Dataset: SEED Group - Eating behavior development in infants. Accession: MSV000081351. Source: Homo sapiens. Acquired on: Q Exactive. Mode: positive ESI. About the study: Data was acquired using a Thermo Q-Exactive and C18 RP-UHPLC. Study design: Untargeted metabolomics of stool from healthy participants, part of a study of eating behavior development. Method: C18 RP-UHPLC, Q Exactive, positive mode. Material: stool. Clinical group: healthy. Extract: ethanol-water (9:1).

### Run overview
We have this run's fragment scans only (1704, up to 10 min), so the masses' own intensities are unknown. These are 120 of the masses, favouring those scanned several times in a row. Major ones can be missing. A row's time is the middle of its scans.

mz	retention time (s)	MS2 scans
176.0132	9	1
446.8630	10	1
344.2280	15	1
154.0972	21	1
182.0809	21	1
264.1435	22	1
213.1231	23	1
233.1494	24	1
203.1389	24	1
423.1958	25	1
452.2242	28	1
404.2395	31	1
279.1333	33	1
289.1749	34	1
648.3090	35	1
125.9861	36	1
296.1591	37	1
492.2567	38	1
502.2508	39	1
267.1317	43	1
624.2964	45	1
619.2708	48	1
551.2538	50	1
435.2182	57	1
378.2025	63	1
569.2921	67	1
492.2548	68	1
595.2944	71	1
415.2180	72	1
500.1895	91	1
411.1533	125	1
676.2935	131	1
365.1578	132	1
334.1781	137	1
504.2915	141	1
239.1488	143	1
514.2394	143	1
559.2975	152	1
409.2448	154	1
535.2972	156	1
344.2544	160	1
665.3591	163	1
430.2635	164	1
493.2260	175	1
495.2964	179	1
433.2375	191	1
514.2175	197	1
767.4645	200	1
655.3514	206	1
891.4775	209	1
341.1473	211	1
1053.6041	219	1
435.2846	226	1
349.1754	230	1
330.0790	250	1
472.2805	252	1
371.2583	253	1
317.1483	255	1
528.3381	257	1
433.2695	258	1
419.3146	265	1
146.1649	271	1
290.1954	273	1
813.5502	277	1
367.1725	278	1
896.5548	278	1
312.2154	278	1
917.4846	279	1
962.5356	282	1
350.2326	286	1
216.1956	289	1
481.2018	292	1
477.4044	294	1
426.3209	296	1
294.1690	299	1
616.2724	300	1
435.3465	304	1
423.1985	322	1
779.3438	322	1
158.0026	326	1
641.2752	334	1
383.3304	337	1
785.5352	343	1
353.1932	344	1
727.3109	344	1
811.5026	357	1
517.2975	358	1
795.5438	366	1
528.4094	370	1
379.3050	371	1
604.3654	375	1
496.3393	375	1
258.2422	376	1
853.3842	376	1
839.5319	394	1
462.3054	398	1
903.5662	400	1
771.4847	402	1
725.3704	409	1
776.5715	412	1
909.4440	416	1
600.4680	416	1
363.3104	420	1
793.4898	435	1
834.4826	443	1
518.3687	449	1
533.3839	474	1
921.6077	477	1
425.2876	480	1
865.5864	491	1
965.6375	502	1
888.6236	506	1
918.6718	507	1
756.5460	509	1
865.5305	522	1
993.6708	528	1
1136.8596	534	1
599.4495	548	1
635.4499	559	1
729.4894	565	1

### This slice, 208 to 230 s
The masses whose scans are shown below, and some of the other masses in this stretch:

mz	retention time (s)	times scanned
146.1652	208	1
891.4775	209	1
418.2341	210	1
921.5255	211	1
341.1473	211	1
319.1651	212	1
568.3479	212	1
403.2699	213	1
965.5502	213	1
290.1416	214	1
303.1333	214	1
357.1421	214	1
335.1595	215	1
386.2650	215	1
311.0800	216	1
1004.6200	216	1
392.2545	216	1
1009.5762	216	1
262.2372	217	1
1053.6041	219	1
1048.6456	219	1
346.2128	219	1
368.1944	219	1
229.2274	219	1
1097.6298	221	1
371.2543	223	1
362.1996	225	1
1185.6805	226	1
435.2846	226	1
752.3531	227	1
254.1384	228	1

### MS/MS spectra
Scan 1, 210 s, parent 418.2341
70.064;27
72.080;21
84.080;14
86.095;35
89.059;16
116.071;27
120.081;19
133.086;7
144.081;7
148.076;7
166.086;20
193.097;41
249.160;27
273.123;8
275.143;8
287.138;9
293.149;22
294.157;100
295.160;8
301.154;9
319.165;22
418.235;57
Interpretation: Small ions: 144.081 C10H10N+, 120.081 C8H10N+, 116.071 C5H10NO2+, 72.080 C4H10N+, 70.064 C4H8N+. Formula: undetermined. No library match.

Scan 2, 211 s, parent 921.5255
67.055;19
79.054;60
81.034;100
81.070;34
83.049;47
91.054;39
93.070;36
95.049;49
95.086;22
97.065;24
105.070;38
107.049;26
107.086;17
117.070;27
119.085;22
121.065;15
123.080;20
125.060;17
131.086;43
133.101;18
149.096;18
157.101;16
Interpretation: [M+Na]+ of C40H82O21; best candidate, uncertain: OCCOCCOCCOCCOCCOCCOCCOCCOCCOCCOCCOCCOCCOCCOCCOCCOCCOCCOCCOCCO. A better scan would help confirm this. (p = 0.60).
Ranked candidates for C40H82O21 [M+Na]+:
  OCCOCCOCCOCCOCCOCCOCCOCCOCCOCCOCCOCCOCCOCCOCCOCCOCCOCCOCCOCCO: 0.60
  none of these: 0.40
Peaks:
  157.101 C12H13+
  149.096 C10H13O+
  131.086 C10H11+
  125.060 C7H9O2+
  123.080 C8H11O+
  121.065 C8H9O+
  119.085 C9H11+
  117.070 C9H9+
  107.086 C8H11+
  107.049 C7H7O+
  105.070 C8H9+
  97.065 C6H9O+
  95.086 C7H11+
  95.049 C6H7O+
  93.070 C7H9+
  91.054 C7H7+
  83.049 C5H7O+
  81.070 C6H9+
  81.034 C5H5O+
  79.054 C6H7+
  67.055 C5H7+

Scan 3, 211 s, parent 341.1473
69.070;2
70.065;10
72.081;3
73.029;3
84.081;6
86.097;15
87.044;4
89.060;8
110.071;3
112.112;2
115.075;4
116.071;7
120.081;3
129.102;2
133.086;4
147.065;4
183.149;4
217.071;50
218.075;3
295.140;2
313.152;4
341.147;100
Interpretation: Best ion formula, uncertain: C17H22N2NaO4+. A better scan would help confirm this. (p = 0.73).
Peaks:
  341.147 C17H22N2NaO4+ precursor
  313.152 C16H22N2NaO3+ (CO lost)
  217.071 C10H12NNaO3+•
  183.149 C10H19N2O+
  147.065 C6H11O4+
  129.102 C6H13N2O+
  120.081 C8H10N+
  116.071 C5H10NO2+
  115.075 C6H11O2+
  112.112 C7H14N+
  87.044 C4H7O2+
  86.097 C5H12N+
  84.081 C5H10N+
  73.029 C3H5O2+
  72.081 C4H10N+
  70.065 C4H8N+

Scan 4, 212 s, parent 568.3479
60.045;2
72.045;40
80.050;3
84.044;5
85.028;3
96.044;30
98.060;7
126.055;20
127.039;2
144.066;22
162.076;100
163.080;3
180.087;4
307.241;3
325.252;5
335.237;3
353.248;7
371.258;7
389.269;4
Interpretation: Candidate ion formulas, none certain: C30H50NO9+ 0.80. If C30H50NO9+: assigned product ions: 371.258 C24H35O3+, 325.252 C23H33O+, 162.076 C6H12NO4+. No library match.

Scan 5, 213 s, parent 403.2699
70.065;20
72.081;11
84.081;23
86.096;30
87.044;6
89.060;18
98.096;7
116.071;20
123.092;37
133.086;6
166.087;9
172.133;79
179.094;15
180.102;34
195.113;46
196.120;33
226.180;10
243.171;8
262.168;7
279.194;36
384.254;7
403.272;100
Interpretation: Best formula C22H34N4O3 as [M+H]+; not identified further.
Peaks:
  403.272 C22H35N4O3+ precursor
  279.194 C15H25N3O2+•
  243.171 C12H23N2O3+
  226.180 C13H24NO2+
  196.120 C10H16N2O2+•
  195.113 C10H15N2O2+
  180.102 C10H14NO2+
  179.094 C10H13NO2+•
  172.133 C9H18NO2+
  166.087 C9H12NO2+
  123.092 C7H11N2+
  116.071 C5H10NO2+
  98.096 C6H12N+
  87.044 C4H7O2+
  86.096 C5H12N+
  84.081 C5H10N+
  72.081 C4H10N+
  70.065 C4H8N+

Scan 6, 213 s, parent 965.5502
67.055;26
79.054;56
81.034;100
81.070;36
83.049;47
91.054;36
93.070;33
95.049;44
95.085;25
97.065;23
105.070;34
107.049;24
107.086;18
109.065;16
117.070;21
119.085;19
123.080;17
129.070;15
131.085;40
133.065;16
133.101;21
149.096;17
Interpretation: Best ion formula, uncertain: C44H85O22+. This ion alone may not settle the call. (p = 0.70).
Peaks:
  149.096 C10H13O+
  133.065 C9H9O+
  131.085 C10H11+
  129.070 C10H9+
  123.080 C8H11O+
  119.085 C9H11+
  117.070 C9H9+
  109.065 C7H9O+
  107.086 C8H11+
  107.049 C7H7O+
  105.070 C8H9+
  97.065 C6H9O+
  95.085 C7H11+
  95.049 C6H7O+
  93.070 C7H9+
  91.054 C7H7+
  83.049 C5H7O+
  81.070 C6H9+
  81.034 C5H5O+
  79.054 C6H7+
  67.055 C5H7+

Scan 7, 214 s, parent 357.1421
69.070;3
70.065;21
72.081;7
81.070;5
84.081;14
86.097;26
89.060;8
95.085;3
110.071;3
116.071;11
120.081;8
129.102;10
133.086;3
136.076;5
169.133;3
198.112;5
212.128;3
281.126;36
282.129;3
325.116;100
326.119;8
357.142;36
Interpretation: Likely formula C17H22N2O5 ([M+Na]+, ion C17H22N2NaO5+). A better scan would help confirm this. (p = 0.72).
Peaks:
  357.142 C17H22N2NaO5+ precursor
  325.116 C16H18N2NaO4+ (CH4O lost)
  281.126 C15H18N2NaO2+ (C2H4O3 lost)
  198.112 C10H16NO3+
  136.076 C8H10NO+
  129.102 C6H13N2O+
  120.081 C8H10N+
  116.071 C5H10NO2+
  86.097 C5H12N+
  84.081 C5H10N+
  81.070 C6H9+
  72.081 C4H10N+
  70.065 C4H8N+

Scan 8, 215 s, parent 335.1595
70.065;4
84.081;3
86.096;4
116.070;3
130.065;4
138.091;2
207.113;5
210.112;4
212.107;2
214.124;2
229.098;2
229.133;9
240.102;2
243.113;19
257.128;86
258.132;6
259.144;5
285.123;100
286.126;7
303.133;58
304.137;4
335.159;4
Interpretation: Appears at about the same time as scan 7, and the two masses fit one molecule, C17H22N2O5, as [M+Na]+ there and [M+H]+ here. So this ion is probably C17H23N2O5+.
Peaks:
  335.159 C17H23N2O5+ precursor
  303.133 C16H19N2O4+ (CH4O lost)
  285.123 C16H17N2O3+
  259.144 C15H19N2O2+ (C2H4O3 lost)
  257.128 C15H17N2O2+ (C2H6O3 lost)
  243.113 C14H15N2O2+ (C3H8O3 lost)
  229.133 C14H17N2O+
  207.113 C11H15N2O2+
  86.096 C5H12N+
  70.065 C4H8N+

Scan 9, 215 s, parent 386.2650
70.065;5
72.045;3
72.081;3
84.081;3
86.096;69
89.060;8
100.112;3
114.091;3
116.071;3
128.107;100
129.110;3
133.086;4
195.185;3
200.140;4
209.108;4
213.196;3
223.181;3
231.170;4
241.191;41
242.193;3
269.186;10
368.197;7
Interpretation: Likely formula C19H35N3O5 ([M+H]+, ion C19H36N3O5+). (p = 0.73).
Peaks:
  269.186 C14H25N2O3+
  241.191 C13H25N2O2+
  231.170 C11H23N2O3+
  128.107 C7H14NO+
  86.096 C5H12N+
  70.065 C4H8N+

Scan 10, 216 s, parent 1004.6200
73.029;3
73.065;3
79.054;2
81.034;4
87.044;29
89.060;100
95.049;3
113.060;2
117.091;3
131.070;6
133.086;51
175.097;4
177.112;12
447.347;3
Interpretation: Likely OCCOCCOCCOCCOCCOCCOCCOCCOCCOCCOCCOCCOCCOCCOCCOCCOCCOCCOCCOCCOCCOCCO (C44H90O23, [M+NH4]+). (p = 0.74).
Ranked candidates for C44H90O23 [M+NH4]+:
  OCCOCCOCCOCCOCCOCCOCCOCCOCCOCCOCCOCCOCCOCCOCCOCCOCCOCCOCCOCCOCCOCCO: 0.74
  none of these: 0.26
Peaks:
  177.112 C8H17O4+ (piece *CCOCCOCCOCCO)
  131.070 C6H11O3+
  89.060 C4H9O2+ (piece *CCOCCO)
  87.044 C4H7O2+
  81.034 C5H5O+

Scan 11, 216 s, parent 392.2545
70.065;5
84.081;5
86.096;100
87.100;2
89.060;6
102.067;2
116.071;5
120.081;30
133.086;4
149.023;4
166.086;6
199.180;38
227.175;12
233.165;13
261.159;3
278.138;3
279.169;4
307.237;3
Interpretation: Likely formula C21H33N3O4 ([M+H]+, ion C21H34N3O4+). (p = 0.97).
Ranked candidates for C21H33N3O4 [M+H]+:
  Leu-Leu-Phe, CC(C)CC(N)C(=O)NC(CC(C)C)C(=O)NC(Cc1ccccc1)C(=O)O: 0.14
  Ile-Leu-Phe, CCC(C)C(N)C(=O)NC(CC(C)C)C(=O)NC(Cc1ccccc1)C(=O)O: 0.05
  Ile-Ile-Phe, CCC(C)C(N)C(=O)NC(C(=O)NC(Cc1ccccc1)C(=O)O)C(C)CC: 0.04
  Leu-Ile-Phe, CCC(C)C(NC(=O)C(N)CC(C)C)C(=O)NC(Cc1ccccc1)C(=O)O: 0.03
  none of these: 0.74
Peaks:
  233.165 C14H21N2O+
  227.175 C12H23N2O2+
  199.180 C11H23N2O+
  166.086 C9H12NO2+
  149.023 C8H5O3+
  120.081 C8H10N+
  116.071 C5H10NO2+
  86.096 C5H12N+
  84.081 C5H10N+
  70.065 C4H8N+

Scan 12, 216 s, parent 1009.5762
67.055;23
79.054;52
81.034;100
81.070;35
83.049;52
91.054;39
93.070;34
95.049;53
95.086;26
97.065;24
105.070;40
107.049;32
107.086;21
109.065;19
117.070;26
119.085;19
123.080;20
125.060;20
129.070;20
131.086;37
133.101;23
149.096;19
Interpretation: Appears at about the same time as scan 10, and together they fit one molecule, C44H90O23, as [M+NH4]+ there and [M+Na]+ here. Likely OCCOCCOCCOCCOCCOCCOCCOCCOCCOCCOCCOCCOCCOCCOCCOCCOCCOCCOCCOCCOCCOCCO (C44H90O23, [M+Na]+). This ion alone may not settle the call. (p = 0.70).
Peaks:
  149.096 C10H13O+
  131.086 C10H11+
  129.070 C10H9+
  125.060 C7H9O2+
  123.080 C8H11O+
  119.085 C9H11+
  117.070 C9H9+
  109.065 C7H9O+
  107.086 C8H11+
  107.049 C7H7O+
  105.070 C8H9+
  97.065 C6H9O+
  95.086 C7H11+
  95.049 C6H7O+
  93.070 C7H9+
  91.054 C7H7+
  83.049 C5H7O+
  81.070 C6H9+
  81.034 C5H5O+
  79.054 C6H7+
  67.055 C5H7+

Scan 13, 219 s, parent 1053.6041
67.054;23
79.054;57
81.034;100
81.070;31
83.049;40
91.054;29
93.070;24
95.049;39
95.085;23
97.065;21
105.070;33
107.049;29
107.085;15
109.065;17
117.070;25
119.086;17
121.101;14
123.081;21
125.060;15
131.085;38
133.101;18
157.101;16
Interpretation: [M+Na]+ of C46H94O24; best candidate, uncertain: OCCOCCOCCOCCOCCOCCOCCOCCOCCOCCOCCOCCOCCOCCOCCOCCOCCOCCOCCOCCOCCOCCOCCO. This ion alone may not settle the call. (p = 0.55).
Peaks:
  157.101 C12H13+
  131.085 C10H11+
  125.060 C7H9O2+
  123.081 C8H11O+
  121.101 C9H13+
  119.086 C9H11+
  117.070 C9H9+
  109.065 C7H9O+
  107.085 C8H11+
  107.049 C7H7O+
  105.070 C8H9+
  97.065 C6H9O+
  95.085 C7H11+
  95.049 C6H7O+
  93.070 C7H9+
  91.054 C7H7+
  83.049 C5H7O+
  81.070 C6H9+
  81.034 C5H5O+
  79.054 C6H7+
  67.054 C5H7+

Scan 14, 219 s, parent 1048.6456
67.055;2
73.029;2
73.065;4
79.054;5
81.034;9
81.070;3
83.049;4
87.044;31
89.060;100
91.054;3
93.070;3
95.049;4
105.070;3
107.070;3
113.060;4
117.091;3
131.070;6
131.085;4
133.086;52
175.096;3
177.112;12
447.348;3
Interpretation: Elutes with scan 13, and the two masses fit one molecule, C46H94O24, as [M+Na]+ there and [M+NH4]+ here. [M+NH4]+ of C46H94O24; best candidate, uncertain: OCCOCCOCCOCCOCCOCCOCCOCCOCCOCCOCCOCCOCCOCCOCCOCCOCCOCCOCCOCCOCCOCCOCCO. A better scan would help confirm this. (p = 0.61).
Ranked candidates for C46H94O24 [M+NH4]+:
  OCCOCCOCCOCCOCCOCCOCCOCCOCCOCCOCCOCCOCCOCCOCCOCCOCCOCCOCCOCCOCCOCCOCCO: 0.61
  none of these: 0.39
Peaks:
  177.112 C8H17O4+
  131.070 C6H11O3+
  95.049 C6H7O+
  89.060 C4H9O2+
  87.044 C4H7O2+
  83.049 C5H7O+
  81.034 C5H5O+
  79.054 C6H7+
  73.065 C4H9O+

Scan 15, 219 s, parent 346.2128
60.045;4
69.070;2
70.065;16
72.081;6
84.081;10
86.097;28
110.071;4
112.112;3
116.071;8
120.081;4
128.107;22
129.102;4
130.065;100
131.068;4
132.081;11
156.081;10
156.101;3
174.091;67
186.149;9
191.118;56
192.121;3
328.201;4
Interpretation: Likely formula C19H27N3O3 ([M+H]+, ion C19H28N3O3+). (p = 0.97).
Peaks:
  328.201 C19H26N3O2+ (H2O lost)
  191.118 C11H15N2O+
  186.149 C10H20NO2+
  174.091 C11H12NO+
  156.081 C11H10N+
  132.081 C9H10N+
  130.065 C9H8N+
  129.102 C6H13N2O+
  128.107 C7H14NO+
  120.081 C8H10N+
  116.071 C5H10NO2+
  86.097 C5H12N+
  84.081 C5H10N+
  72.081 C4H10N+
  70.065 C4H8N+
  60.045 C2H6NO+

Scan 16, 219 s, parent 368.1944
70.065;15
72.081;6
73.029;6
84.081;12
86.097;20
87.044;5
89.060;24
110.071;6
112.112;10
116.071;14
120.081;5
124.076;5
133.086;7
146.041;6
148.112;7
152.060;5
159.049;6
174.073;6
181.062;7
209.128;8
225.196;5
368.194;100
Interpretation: Elutes with scan 15, and together they fit one molecule, C19H27N3O3, as [M+H]+ there and [M+Na]+ here. The ion is then C19H27N3NaO3+.
Peaks:
  368.194 C19H27N3NaO3+ precursor
  225.196 C13H25N2O+
  209.128 C11H17N2O2+
  181.062 C11H10NaO+
  148.112 C10H14N+
  124.076 C7H10NO+
  120.081 C8H10N+
  116.071 C5H10NO2+
  112.112 C7H14N+
  110.071 C5H8N3+
  87.044 C4H7O2+
  86.097 C5H12N+
  84.081 C5H10N+
  73.029 C3H5O2+
  72.081 C4H10N+
  70.065 C4H8N+

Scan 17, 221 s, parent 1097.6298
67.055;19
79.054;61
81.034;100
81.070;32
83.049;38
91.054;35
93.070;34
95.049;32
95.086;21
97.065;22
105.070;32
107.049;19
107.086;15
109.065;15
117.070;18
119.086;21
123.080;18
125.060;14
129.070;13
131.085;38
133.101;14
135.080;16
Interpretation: [M+Na]+ of C48H98O25; best candidate, uncertain: OCCOCCOCCOCCOCCOCCOCCOCCOCCOCCOCCOCCOCCOCCOCCOCCOCCOCCOCCOCCOCCOCCOCCOCCO. This ion alone may not settle the call. (p = 0.62).
Peaks:
  135.080 C9H11O+
  131.085 C10H11+
  129.070 C10H9+
  125.060 C7H9O2+
  123.080 C8H11O+
  119.086 C9H11+
  117.070 C9H9+
  109.065 C7H9O+
  107.086 C8H11+
  107.049 C7H7O+
  105.070 C8H9+
  97.065 C6H9O+
  95.086 C7H11+
  95.049 C6H7O+
  93.070 C7H9+
  91.054 C7H7+
  83.049 C5H7O+
  81.070 C6H9+
  81.034 C5H5O+
  79.054 C6H7+
  67.055 C5H7+

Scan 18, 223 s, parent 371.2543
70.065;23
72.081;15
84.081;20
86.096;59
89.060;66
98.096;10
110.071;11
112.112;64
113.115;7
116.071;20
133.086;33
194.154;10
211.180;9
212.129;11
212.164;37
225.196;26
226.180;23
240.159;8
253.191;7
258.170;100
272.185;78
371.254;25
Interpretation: Losses from the precursor: C6H10O4 to 225.196. Small ions: 116.071 C5H10NO2+, 112.112 C7H14N+, 110.071 C5H8N3+, 98.096 C6H12N+, 89.060 C4H9O2+, 86.096 C5H12N+, 84.081 C5H10N+, 72.081 C4H10N+, 70.065 C4H8N+. Candidate ion formulas, none certain: C19H35N2O5+ 0.45. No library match.

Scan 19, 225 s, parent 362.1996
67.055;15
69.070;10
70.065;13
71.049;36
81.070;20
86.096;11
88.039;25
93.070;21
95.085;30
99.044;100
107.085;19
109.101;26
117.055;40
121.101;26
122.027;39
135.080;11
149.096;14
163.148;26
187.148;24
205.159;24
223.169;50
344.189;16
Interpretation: Likely formula C17H31NO5S ([M+H]+, ion C17H32NO5S+). (p = 0.78).
Peaks:
  344.189 C17H30NO4S+ (H2O lost)
  223.169 C14H23O2+
  205.159 C14H21O+
  187.148 C14H19+
  163.148 C12H19+
  149.096 C10H13O+
  135.080 C9H11O+
  122.027 C3H8NO2S+
  121.101 C9H13+
  117.055 C5H9O3+
  109.101 C8H13+
  107.085 C8H11+
  99.044 C5H7O2+
  95.085 C7H11+
  93.070 C7H9+
  88.039 C3H6NO2+
  86.096 C5H12N+
  81.070 C6H9+
  71.049 C4H7O+
  70.065 C4H8N+
  69.070 C5H9+
  67.055 C5H7+

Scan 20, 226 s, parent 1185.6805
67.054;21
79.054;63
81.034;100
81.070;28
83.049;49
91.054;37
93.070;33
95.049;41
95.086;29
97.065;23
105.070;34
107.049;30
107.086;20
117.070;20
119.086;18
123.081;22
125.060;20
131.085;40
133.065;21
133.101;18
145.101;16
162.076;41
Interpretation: Likely formula C52H106O27 ([M+Na]+, ion C52H106NaO27+). This ion alone may not settle the call. (p = 0.70).
Peaks:
  145.101 C11H13+
  133.065 C9H9O+
  131.085 C10H11+
  125.060 C7H9O2+
  123.081 C8H11O+
  119.086 C9H11+
  117.070 C9H9+
  107.086 C8H11+
  107.049 C7H7O+
  105.070 C8H9+
  97.065 C6H9O+
  95.086 C7H11+
  95.049 C6H7O+
  93.070 C7H9+
  91.054 C7H7+
  83.049 C5H7O+
  81.070 C6H9+
  81.034 C5H5O+
  79.054 C6H7+
  67.054 C5H7+

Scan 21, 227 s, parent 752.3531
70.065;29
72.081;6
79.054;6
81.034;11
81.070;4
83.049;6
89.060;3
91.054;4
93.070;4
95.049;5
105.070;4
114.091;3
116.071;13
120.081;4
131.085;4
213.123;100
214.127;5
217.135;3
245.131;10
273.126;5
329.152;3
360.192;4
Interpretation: Small ions: 116.071 C5H10NO2+, 83.049 C5H7O+, 81.034 C5H5O+, 79.054 C6H7+, 72.081 C4H10N+, 70.065 C4H8N+. Formula: undetermined. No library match.

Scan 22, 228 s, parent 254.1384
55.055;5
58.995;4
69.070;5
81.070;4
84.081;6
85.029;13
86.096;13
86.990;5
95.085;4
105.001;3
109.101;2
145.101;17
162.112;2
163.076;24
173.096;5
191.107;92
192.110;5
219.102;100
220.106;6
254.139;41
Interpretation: Likely Ibuprofen carboxy acid, CC(Cc1ccc(C(C)C(=O)O)cc1)C(=O)O (C13H16O4, [M+NH4]+). (p = 0.89).
Ranked candidates for C13H16O4 [M+NH4]+:
  Ibuprofen carboxy acid, CC(Cc1ccc(C(C)C(=O)O)cc1)C(=O)O: 0.89
  none of these: 0.11
Peaks:
  254.139 C13H20NO4+ precursor
  219.102 C13H15O3+ (H2O + NH3 lost)
  191.107 C12H15O2+ (CH5NO2 lost)
  173.096 C12H13O+
  163.076 C10H11O2+ (C3H9NO2 lost)
  145.101 C11H13+
  85.029 C4H5O2+
  69.070 C5H9+
  55.055 C4H7+

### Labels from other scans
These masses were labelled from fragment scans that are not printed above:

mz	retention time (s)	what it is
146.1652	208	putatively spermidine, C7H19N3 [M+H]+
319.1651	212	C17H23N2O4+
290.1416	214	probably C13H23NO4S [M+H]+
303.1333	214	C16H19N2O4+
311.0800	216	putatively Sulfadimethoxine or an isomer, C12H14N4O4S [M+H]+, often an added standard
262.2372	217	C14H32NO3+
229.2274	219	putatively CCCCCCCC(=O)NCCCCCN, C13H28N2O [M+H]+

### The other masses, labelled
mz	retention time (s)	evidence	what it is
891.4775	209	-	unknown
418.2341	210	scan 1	unknown
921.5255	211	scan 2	tentatively OCCOCCOCCOCCOCCOCCOCCOCCOCCOCCOCCOCCOCCOCCOCCOCCOCCOCCOCCOCCO, C40H82O21 [M+Na]+, usually a lab contaminant
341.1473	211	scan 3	tentatively C17H22N2NaO4+
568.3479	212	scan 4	unknown
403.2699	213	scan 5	probably C22H34N4O3 [M+H]+
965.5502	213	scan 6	tentatively C44H85O22+, in a PEG-type series, so probably a contaminant
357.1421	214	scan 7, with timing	probably [M+Na]+ of the molecule that gives 335.1595 (C17H22N2O5)
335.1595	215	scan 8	probably C17H22N2O5 [M+H]+
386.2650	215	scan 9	probably C19H35N3O5 [M+H]+
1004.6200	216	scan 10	likely OCCOCCOCCOCCOCCOCCOCCOCCOCCOCCOCCOCCOCCOCCOCCOCCOCCOCCOCCOCCOCCOCCO, C44H90O23 [M+NH4]+, usually a lab contaminant
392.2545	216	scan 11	probably C21H33N3O4 [M+H]+
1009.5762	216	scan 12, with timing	probably [M+Na]+ of the molecule that gives 1004.6200 (C44H90O23), usually a lab contaminant
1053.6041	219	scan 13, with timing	probably [M+Na]+ of the molecule that gives 1048.6456 (C46H94O24), usually a lab contaminant
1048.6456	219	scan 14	tentatively OCCOCCOCCOCCOCCOCCOCCOCCOCCOCCOCCOCCOCCOCCOCCOCCOCCOCCOCCOCCOCCOCCOCCO, C46H94O24 [M+NH4]+, usually a lab contaminant
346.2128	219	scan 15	probably C19H27N3O3 [M+H]+
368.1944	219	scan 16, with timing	probably [M+Na]+ of the molecule that gives 346.2128 (C19H27N3O3)
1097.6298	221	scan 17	tentatively OCCOCCOCCOCCOCCOCCOCCOCCOCCOCCOCCOCCOCCOCCOCCOCCOCCOCCOCCOCCOCCOCCOCCOCCO, C48H98O25 [M+Na]+, usually a lab contaminant
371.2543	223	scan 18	unknown
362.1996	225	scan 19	probably C17H31NO5S [M+H]+
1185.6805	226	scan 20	probably C52H106O27 [M+Na]+
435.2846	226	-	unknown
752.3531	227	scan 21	unknown
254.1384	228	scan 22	likely Ibuprofen carboxy acid, C13H16O4 [M+NH4]+

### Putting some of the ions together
- At 215 s, 2 masses probably come from one molecule, C17H22N2O5: 335.1595 [M+H]+ and 357.1421 [M+Na]+.
- At 216 s, 2 masses probably come from one molecule, likely OCCOCCOCCOCCOCCOCCOCCOCCOCCOCCOCCOCCOCCOCCOCCOCCOCCOCCOCCOCCOCCOCCO (C44H90O23), usually a lab contaminant: 1004.6200 [M+NH4]+ and 1009.5762 [M+Na]+.
- At 219 s, 2 masses probably come from one molecule, tentatively OCCOCCOCCOCCOCCOCCOCCOCCOCCOCCOCCOCCOCCOCCOCCOCCOCCOCCOCCOCCOCCOCCOCCO (C46H94O24), usually a lab contaminant: 1048.6456 [M+NH4]+ and 1053.6041 [M+Na]+.
- At 219 s, 2 masses probably come from one molecule, C19H27N3O3: 346.2128 [M+H]+ and 368.1944 [M+Na]+.